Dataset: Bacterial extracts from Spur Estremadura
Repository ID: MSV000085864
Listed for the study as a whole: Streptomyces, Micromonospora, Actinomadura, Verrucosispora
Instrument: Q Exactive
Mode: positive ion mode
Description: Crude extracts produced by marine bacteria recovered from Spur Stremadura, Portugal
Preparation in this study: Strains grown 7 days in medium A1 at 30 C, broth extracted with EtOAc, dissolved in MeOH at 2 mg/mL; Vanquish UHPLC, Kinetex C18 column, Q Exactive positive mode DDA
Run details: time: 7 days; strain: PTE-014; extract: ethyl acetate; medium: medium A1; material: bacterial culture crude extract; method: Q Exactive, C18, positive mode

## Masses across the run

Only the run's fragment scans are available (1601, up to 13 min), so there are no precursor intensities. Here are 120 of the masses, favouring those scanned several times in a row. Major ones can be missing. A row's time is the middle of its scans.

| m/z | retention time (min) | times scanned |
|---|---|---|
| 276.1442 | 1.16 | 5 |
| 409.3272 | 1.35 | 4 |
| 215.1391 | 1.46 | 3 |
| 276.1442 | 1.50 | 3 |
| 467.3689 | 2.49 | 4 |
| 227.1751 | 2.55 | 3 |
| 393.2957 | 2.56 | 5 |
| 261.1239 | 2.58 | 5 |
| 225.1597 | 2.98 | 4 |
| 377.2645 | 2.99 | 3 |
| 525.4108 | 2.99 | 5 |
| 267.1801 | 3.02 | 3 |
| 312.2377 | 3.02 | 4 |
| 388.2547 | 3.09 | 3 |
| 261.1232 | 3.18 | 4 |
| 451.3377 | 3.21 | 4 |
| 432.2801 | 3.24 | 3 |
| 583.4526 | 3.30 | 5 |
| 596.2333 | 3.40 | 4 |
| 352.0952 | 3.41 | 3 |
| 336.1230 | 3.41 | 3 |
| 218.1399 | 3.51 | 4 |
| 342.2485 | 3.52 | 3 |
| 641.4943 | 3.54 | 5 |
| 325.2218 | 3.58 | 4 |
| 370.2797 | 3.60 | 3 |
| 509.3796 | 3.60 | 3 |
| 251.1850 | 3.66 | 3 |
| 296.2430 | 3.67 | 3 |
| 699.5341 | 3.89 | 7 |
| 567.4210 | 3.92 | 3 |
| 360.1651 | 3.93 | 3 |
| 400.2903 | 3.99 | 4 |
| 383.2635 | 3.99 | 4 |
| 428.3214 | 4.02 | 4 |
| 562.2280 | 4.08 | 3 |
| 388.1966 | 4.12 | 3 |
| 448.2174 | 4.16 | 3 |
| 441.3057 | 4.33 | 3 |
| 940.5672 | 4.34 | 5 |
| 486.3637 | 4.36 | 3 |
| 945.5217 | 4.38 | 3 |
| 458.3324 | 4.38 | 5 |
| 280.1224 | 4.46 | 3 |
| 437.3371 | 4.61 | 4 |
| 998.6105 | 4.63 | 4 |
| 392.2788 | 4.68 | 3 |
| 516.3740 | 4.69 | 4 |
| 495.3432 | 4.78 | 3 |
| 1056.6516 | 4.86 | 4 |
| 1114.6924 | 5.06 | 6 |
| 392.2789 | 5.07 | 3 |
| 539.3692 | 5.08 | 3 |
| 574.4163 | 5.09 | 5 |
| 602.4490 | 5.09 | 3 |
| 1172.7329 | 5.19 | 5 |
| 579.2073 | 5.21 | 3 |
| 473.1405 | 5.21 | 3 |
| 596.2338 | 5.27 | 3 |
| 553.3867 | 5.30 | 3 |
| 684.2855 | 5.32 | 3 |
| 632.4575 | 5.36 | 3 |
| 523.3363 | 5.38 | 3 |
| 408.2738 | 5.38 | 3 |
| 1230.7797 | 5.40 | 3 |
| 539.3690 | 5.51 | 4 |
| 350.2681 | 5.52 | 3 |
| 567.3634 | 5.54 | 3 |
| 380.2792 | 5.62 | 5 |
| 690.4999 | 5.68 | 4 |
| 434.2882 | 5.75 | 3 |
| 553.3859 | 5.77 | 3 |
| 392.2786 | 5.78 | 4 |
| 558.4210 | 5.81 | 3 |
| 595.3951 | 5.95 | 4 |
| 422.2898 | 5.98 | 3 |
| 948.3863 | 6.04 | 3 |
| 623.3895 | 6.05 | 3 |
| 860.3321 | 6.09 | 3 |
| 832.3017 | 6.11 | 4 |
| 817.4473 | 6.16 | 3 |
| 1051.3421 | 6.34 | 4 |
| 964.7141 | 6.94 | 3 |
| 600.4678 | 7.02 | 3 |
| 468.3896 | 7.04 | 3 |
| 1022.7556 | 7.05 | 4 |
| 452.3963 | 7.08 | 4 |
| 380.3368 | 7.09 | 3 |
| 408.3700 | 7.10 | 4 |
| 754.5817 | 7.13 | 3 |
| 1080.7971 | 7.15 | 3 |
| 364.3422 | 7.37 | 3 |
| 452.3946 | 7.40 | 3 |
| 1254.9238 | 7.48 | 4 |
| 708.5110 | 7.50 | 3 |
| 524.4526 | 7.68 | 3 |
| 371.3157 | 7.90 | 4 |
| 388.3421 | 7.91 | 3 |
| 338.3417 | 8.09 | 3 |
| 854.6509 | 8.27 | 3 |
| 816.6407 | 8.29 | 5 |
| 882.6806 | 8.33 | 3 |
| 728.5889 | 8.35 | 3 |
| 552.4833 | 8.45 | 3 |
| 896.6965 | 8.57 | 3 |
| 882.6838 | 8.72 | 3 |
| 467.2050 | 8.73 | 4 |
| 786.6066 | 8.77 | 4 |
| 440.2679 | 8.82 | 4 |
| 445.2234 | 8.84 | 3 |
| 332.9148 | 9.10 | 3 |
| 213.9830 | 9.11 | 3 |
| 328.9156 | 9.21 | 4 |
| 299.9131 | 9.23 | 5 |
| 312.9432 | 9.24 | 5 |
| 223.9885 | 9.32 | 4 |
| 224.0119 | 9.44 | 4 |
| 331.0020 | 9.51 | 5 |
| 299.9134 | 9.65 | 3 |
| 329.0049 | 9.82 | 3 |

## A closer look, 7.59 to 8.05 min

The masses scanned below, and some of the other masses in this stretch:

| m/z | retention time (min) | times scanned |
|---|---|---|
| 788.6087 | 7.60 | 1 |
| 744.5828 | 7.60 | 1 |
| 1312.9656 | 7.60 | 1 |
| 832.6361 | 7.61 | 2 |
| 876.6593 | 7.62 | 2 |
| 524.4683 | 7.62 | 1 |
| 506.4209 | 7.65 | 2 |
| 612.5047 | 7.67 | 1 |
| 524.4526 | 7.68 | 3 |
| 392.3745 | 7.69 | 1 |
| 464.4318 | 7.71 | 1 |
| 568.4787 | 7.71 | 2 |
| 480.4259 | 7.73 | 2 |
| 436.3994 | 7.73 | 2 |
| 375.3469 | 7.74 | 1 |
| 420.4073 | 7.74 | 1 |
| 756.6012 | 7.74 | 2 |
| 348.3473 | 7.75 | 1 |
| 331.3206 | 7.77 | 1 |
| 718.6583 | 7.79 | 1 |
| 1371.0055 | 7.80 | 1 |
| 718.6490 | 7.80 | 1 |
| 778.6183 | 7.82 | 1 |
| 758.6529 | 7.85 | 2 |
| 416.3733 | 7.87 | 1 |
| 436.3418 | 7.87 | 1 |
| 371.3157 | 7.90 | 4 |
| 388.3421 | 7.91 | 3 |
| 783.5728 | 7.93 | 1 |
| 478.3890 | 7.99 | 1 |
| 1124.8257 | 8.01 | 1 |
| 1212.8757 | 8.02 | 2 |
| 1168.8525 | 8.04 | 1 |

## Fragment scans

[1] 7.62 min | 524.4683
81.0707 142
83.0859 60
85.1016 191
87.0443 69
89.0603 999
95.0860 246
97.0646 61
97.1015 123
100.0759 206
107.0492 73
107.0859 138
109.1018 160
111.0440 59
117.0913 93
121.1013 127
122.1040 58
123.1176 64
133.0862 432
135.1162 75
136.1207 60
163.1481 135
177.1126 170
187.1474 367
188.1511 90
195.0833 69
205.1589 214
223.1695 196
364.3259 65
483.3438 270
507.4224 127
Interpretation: Low-mass fragments fit 163.1481 C12H19+, 123.1176 C9H15+, 121.1013 C9H13+, 109.1018 C8H13+, 107.0859 C8H11+, 97.1015 C7H13+, 95.0860 C7H11+, 89.0603 C4H9O2+, 87.0443 C4H7O2+, 85.1016 C6H13+, 83.0859 C6H11+, 81.0707 C6H9+. No confident formula. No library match.

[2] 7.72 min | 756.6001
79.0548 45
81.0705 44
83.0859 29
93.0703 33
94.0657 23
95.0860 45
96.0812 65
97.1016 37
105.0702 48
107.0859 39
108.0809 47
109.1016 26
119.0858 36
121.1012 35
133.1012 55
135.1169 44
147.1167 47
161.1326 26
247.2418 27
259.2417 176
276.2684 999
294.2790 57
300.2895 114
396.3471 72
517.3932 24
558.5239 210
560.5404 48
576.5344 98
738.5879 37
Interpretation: Likely formula C43H81NO9 ([M+H]+, ion C43H82NO9+). (p = 0.99).
Peak formulas, by exact mass: m/z 576.5344 C37H70NO3+; m/z 560.5404 C37H70NO2+; m/z 558.5239 C37H68NO2+; m/z 396.3471 C24H46NO3+; m/z 300.2895 C18H38NO2+; m/z 294.2790 C19H36NO+; m/z 276.2684 C19H34N+; m/z 259.2417 C19H31+; m/z 147.1167 C11H15+; m/z 135.1169 C10H15+; m/z 133.1012 C10H13+; m/z 108.0809 C7H10N+; m/z 105.0702 C8H9+; m/z 96.0812 C6H10N+; m/z 95.0860 C7H11+; m/z 81.0705 C6H9+; m/z 79.0548 C6H7+

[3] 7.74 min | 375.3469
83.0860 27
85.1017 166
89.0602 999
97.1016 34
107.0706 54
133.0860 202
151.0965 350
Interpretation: Likely 2-[2-(2-hexadecoxyethoxy)ethoxy]ethanol, CCCCCCCCCCCCCCCCOCCOCCOCCO or a close isomer (C22H46O4, [M+H]+). (p = 0.71).
Peak formulas, by exact mass: m/z 151.0965 C6H15O4+; m/z 107.0706 C4H11O3+; m/z 85.1017 C6H13+

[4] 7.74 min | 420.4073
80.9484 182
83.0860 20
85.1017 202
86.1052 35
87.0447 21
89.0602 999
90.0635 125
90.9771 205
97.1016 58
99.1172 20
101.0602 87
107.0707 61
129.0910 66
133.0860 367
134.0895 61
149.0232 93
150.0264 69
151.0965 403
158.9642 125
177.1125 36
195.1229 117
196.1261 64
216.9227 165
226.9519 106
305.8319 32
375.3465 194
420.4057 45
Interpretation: Ion formula probably C24H54NO4+. This spectrum alone may not be enough to confirm it. (p = 0.64).
Peak formulas, by exact mass: m/z 420.4057 precursor; m/z 375.3465 C22H47O4+; m/z 151.0965 C6H15O4+; m/z 129.0910 C7H13O2+; m/z 107.0707 C4H11O3+; m/z 101.0602 C5H9O2+; m/z 97.1016 C7H13+; m/z 85.1017 C6H13+
Chance of each structure for C24H50O4 [M+NH4]+: 2-[2-(2-octadecoxyethoxy)ethoxy]ethanol, CCCCCCCCCCCCCCCCCCOCCOCCOCCO, p=27%; none of these, p=73%

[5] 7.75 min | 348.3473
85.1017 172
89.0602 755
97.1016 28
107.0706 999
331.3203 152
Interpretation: Likely formula C20H42O3 ([M+NH4]+, ion C20H46NO3+). (p = 0.79).
Peak formulas, by exact mass: m/z 331.3203 C20H43O3+; m/z 107.0706 C4H11O3+; m/z 85.1017 C6H13+
Chance of each structure for C20H42O3 [M+NH4]+: 2-(2-hexadecoxyethoxy)ethanol, CCCCCCCCCCCCCCCCOCCOCCO, p=45%; none of these, p=55%

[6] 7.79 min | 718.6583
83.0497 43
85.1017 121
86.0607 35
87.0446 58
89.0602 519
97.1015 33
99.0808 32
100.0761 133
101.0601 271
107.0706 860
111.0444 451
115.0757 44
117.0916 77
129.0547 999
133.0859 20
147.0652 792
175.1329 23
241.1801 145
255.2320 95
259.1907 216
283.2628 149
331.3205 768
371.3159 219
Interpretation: Low-mass fragments fit 107.0706 C4H11O3+, 89.0602 C4H9O2+, 87.0446 C4H7O2+, 85.1017 C6H13+. Tentative formulas, best first: C42H88NO7+, score 0.24. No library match.

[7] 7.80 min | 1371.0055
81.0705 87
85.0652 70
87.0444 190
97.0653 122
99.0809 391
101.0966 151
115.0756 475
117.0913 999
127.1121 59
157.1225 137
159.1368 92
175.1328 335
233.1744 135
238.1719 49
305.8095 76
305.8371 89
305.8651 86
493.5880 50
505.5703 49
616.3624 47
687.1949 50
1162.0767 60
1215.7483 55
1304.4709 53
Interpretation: Tentatively CC(O)COC(C)COC(C)COC(C)COC(C)COC(C)COC(C)COC(C)COC(C)COC(C)COC(C)COC(C)COC(C)COC(C)COC(C)COC(C)COC(C)COC(C)COC(C)COC(C)COC(C)COC(C)COC(C)CO (C69H140O24, [M+NH4]+). (p = 0.70).
Peak formulas, by exact mass: m/z 505.5703 C36H73+; m/z 233.1744 C12H25O4+; m/z 175.1328 C9H19O3+; m/z 157.1225 C9H17O2+; m/z 127.1121 C8H15O+; m/z 117.0913 C6H13O2+; m/z 115.0756 C6H11O2+; m/z 101.0966 C6H13O+; m/z 99.0809 C6H11O+; m/z 97.0653 C6H9O+; m/z 87.0444 C4H7O2+; m/z 85.0652 C5H9O+; m/z 81.0705 C6H9+
Chance of each structure for C69H140O24 [M+NH4]+: CC(O)COC(C)COC(C)COC(C)COC(C)COC(C)COC(C)COC(C)COC(C)COC(C)COC(C)COC(C)COC(C)COC(C)COC(C)COC(C)COC(C)COC(C)COC(C)COC(C)COC(C)COC(C)COC(C)CO, p=70%; none of these, p=30%

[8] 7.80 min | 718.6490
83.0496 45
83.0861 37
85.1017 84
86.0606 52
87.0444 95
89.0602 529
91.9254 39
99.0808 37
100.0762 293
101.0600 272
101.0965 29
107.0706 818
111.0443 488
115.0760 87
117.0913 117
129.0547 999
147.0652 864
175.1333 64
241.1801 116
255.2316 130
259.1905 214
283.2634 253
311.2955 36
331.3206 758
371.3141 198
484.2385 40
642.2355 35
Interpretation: Low-mass fragments fit 107.0706 C4H11O3+, 89.0602 C4H9O2+, 87.0444 C4H7O2+, 86.0606 C4H8NO+, 85.1017 C6H13+. No confident formula. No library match.

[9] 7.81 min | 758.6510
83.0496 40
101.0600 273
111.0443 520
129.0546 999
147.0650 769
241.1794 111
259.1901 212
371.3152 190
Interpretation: [2M+NH4]+ of C22H42O4, probably Di(2-ethylhexyl) adipate, CCCCC(CC)COC(=O)CCCCC(=O)OCC(CC)CCCC. This ion alone may not settle the call. (p = 0.85).
Peak formulas, by exact mass: m/z 371.3152 C22H43O4+; m/z 259.1901 C14H27O4+ from *OC(=O)CCCCC(=O)OCC(CC)CCCC; m/z 241.1794 C14H25O3+ from *C(=O)CCCCC(=O)OCC(CC)CCCC; m/z 147.0650 C6H11O4+; m/z 129.0546 C6H9O3+; m/z 111.0443 C6H7O2+; m/z 101.0600 C5H9O2+

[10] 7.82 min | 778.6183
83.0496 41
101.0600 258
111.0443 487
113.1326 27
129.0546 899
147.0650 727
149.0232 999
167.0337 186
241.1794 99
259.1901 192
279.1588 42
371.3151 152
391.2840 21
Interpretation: Ion formula probably C46H84NO8+. (p = 0.53).
Peak formulas, by exact mass: m/z 371.3151 C22H43O4+; m/z 279.1588 C16H23O4+; m/z 259.1901 C14H27O4+; m/z 241.1794 C14H25O3+; m/z 167.0337 C8H7O4+; m/z 149.0232 C8H5O3+; m/z 147.0650 C6H11O4+; m/z 129.0546 C6H9O3+; m/z 111.0443 C6H7O2+; m/z 101.0600 C5H9O2+; m/z 83.0496 C5H7O+

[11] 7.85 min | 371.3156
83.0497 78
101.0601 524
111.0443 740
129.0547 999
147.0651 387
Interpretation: Elutes with scan 9, and the two masses fit one molecule, C22H42O4, as [2M+NH4]+ there and [M+H]+ here. [M+H]+, C22H42O4, CCCCC(CC)COC(=O)CCCCC(=O)OCC(CC)CCCC, Di(2-ethylhexyl) adipate [level 2].
Peak formulas, by exact mass: m/z 147.0651 C6H11O4+; m/z 129.0547 C6H9O3+; m/z 111.0443 C6H7O2+; m/z 101.0601 C5H9O2+; m/z 83.0497 C5H7O+

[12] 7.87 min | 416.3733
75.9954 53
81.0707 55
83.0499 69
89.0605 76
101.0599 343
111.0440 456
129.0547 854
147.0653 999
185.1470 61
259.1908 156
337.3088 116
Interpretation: Likely formula C24H46O4 ([M+NH4]+, ion C24H50NO4+). (p = 0.96).
Peak formulas, by exact mass: m/z 337.3088 C22H41O2+; m/z 259.1908 C14H27O4+; m/z 147.0653 C6H11O4+; m/z 129.0547 C6H9O3+; m/z 111.0440 C6H7O2+; m/z 101.0599 C5H9O2+; m/z 83.0499 C5H7O+; m/z 81.0707 C6H9+
Chance of each structure for C24H46O4 [M+NH4]+: bis(7-methyloctyl) hexanedioate, CC(C)CCCCCCOC(=O)CCCCC(=O)OCCCCCCC(C)C, p=10%; dinonyl hexanedioate, CCCCCCCCCOC(=O)CCCCC(=O)OCCCCCCCCC, p=4%; none of these, p=86%

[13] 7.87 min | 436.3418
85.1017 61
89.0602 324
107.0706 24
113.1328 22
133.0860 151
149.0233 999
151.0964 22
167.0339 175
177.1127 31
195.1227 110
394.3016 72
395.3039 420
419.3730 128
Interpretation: Ion formula probably C26H46NO4+. (p = 0.83). Class: Benzene and substituted derivatives.
Peak formulas, by exact mass: m/z 395.3039 C23H41NO4+•; m/z 167.0339 C8H7O4+; m/z 149.0233 C8H5O3+; m/z 85.1017 C6H13+

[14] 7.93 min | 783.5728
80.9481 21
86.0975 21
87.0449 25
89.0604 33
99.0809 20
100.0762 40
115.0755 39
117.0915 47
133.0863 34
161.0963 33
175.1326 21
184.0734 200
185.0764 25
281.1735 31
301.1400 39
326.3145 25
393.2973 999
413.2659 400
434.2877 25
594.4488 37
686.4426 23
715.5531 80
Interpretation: Likely formula C46H80O8 ([M+Na]+, ion C46H80NaO8+). (p = 0.79).
Peak formulas, by exact mass: m/z 413.2659 C24H38NaO4+; m/z 393.2973 C22H42NaO4+; m/z 117.0915 C6H13O2+

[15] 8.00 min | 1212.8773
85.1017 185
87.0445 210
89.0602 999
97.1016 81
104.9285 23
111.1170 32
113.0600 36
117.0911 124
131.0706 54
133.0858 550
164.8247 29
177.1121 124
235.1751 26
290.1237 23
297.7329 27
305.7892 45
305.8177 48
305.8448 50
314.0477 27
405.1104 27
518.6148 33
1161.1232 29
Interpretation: [M+NH4]+ of C60H122O22; a weak lead is CCCCCCCCCCCCCCCCCCOCCOCCOCCOCCOCCOCCOCCOCCOCCOCCOCCOCCOCCOCCOCCOCCOCCOCCOCCOCCOCCO or something close to it. (p = 0.51).
Peak formulas, by exact mass: m/z 177.1121 C8H17O4+; m/z 133.0858 C6H13O3+; m/z 131.0706 C6H11O3+; m/z 117.0911 C6H13O2+; m/z 97.1016 C7H13+; m/z 89.0602 C4H9O2+; m/z 87.0445 C4H7O2+; m/z 85.1017 C6H13+
Chance of each structure for C60H122O22 [M+NH4]+: CCCCCCCCCCCCCCCCCCOCCOCCOCCOCCOCCOCCOCCOCCOCCOCCOCCOCCOCCOCCOCCOCCOCCOCCOCCOCCOCCO, p=42%; none of these, p=58%

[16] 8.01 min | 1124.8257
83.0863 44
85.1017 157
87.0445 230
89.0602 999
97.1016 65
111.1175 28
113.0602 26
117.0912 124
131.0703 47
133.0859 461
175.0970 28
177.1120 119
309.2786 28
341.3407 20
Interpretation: [M+NH4]+ of C56H114O20; a weak lead is CCCCCCCCCCCCCCCCCCOCCOCCOCCOCCOCCOCCOCCOCCOCCOCCOCCOCCOCCOCCOCCOCCOCCOCCOCCO or something close to it. (p = 0.51).
Peak formulas, by exact mass: m/z 177.1120 C8H17O4+; m/z 133.0859 C6H13O3+; m/z 131.0703 C6H11O3+; m/z 117.0912 C6H13O2+; m/z 97.1016 C7H13+; m/z 89.0602 C4H9O2+; m/z 87.0445 C4H7O2+; m/z 85.1017 C6H13+; m/z 83.0863 C6H11+
Chance of each structure for C56H114O20 [M+NH4]+: CCCCCCCCCCCCCCCCCCOCCOCCOCCOCCOCCOCCOCCOCCOCCOCCOCCOCCOCCOCCOCCOCCOCCOCCOCCO, p=41%; none of these, p=59%

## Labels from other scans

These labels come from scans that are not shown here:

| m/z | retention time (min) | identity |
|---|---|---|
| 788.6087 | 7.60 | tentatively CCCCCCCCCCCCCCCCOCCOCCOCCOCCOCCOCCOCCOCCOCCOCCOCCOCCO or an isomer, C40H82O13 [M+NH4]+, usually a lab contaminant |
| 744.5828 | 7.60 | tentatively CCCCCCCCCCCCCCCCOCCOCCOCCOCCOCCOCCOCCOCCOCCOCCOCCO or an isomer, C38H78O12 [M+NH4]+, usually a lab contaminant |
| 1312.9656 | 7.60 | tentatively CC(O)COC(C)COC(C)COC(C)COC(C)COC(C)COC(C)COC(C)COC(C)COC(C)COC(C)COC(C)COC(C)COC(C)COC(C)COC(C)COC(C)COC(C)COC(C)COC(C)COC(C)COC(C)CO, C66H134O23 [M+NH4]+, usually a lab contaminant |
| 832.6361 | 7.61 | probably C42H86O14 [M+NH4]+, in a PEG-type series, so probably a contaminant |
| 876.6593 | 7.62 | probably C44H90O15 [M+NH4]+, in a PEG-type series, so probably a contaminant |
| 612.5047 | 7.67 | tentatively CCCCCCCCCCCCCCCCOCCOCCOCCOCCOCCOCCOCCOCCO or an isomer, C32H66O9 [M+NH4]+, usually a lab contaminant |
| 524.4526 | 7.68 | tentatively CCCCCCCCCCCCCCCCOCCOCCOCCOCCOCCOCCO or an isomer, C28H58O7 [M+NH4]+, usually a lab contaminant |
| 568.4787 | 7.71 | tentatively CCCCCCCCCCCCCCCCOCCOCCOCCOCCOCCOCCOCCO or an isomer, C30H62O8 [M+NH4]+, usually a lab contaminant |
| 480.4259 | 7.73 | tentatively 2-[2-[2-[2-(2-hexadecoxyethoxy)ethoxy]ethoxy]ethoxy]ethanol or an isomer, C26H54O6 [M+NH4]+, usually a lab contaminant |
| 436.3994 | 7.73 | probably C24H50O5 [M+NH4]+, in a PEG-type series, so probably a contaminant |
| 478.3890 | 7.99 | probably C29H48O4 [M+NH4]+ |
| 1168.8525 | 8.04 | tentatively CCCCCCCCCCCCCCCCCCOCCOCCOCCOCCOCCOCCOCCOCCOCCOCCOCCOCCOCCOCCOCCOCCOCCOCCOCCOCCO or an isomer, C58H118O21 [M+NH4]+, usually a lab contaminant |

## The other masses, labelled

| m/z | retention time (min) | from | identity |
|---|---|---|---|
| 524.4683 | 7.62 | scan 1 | unknown |
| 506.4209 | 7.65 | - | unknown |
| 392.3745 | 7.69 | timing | probably [M+NH4]+ of the molecule that gives 375.3469 (likely 2-[2-(2-hexadecoxyethoxy)ethoxy]ethanol or an isomer), usually a lab contaminant |
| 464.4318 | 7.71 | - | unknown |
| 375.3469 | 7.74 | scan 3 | likely 2-[2-(2-hexadecoxyethoxy)ethoxy]ethanol or an isomer, C22H46O4 [M+H]+, usually a lab contaminant |
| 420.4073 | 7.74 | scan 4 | tentatively C24H54NO4+ |
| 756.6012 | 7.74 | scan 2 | probably C43H81NO9 [M+H]+ |
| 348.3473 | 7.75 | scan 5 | probably C20H42O3 [M+NH4]+, in a PEG-type series, so probably a contaminant |
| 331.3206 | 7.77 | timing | probably [M+H]+ of the molecule that gives 348.3473 (C20H42O3), in a PEG-type series, so probably a contaminant |
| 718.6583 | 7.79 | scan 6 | unknown |
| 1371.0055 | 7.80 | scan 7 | tentatively CC(O)COC(C)COC(C)COC(C)COC(C)COC(C)COC(C)COC(C)COC(C)COC(C)COC(C)COC(C)COC(C)COC(C)COC(C)COC(C)COC(C)COC(C)COC(C)COC(C)COC(C)COC(C)COC(C)CO, C69H140O24 [M+NH4]+, usually a lab contaminant |
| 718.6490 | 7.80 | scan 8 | unknown |
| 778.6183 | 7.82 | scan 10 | tentatively C46H84NO8+ |
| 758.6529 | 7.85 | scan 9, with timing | probably [2M+NH4]+ of the molecule that gives 371.3157 (putatively Di(2-ethylhexyl) adipate), usually a lab contaminant |
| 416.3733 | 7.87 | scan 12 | probably C24H46O4 [M+NH4]+ |
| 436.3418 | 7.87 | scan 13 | tentatively C26H46NO4+ |
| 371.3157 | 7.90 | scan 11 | putatively Di(2-ethylhexyl) adipate, C22H42O4 [M+H]+, usually a lab contaminant |
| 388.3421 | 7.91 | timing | probably [M+NH4]+ of the molecule that gives 371.3157 (putatively Di(2-ethylhexyl) adipate), usually a lab contaminant |
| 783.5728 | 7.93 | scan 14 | probably C46H80O8 [M+Na]+ |
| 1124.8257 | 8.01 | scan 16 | tentatively CCCCCCCCCCCCCCCCCCOCCOCCOCCOCCOCCOCCOCCOCCOCCOCCOCCOCCOCCOCCOCCOCCOCCOCCOCCO or an isomer, C56H114O20 [M+NH4]+, usually a lab contaminant |
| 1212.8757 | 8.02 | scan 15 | tentatively CCCCCCCCCCCCCCCCCCOCCOCCOCCOCCOCCOCCOCCOCCOCCOCCOCCOCCOCCOCCOCCOCCOCCOCCOCCOCCOCCO or an isomer, C60H122O22 [M+NH4]+, usually a lab contaminant |

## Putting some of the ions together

- At 7.74 min, 2 masses probably come from one molecule, likely 2-[2-(2-hexadecoxyethoxy)ethoxy]ethanol or an isomer (C22H46O4), usually a lab contaminant: 375.3469 [M+H]+ and 392.3745 [M+NH4]+.
- At 7.75 min, 2 masses probably come from one molecule, C20H42O3, in a PEG-type series, so probably a contaminant: 348.3473 [M+NH4]+ and 331.3206 [M+H]+.
- At 7.90 min, 3 masses probably come from one molecule, putatively Di(2-ethylhexyl) adipate (C22H42O4), usually a lab contaminant: 371.3157 [M+H]+, 388.3421 [M+NH4]+ and 758.6529 [2M+NH4]+.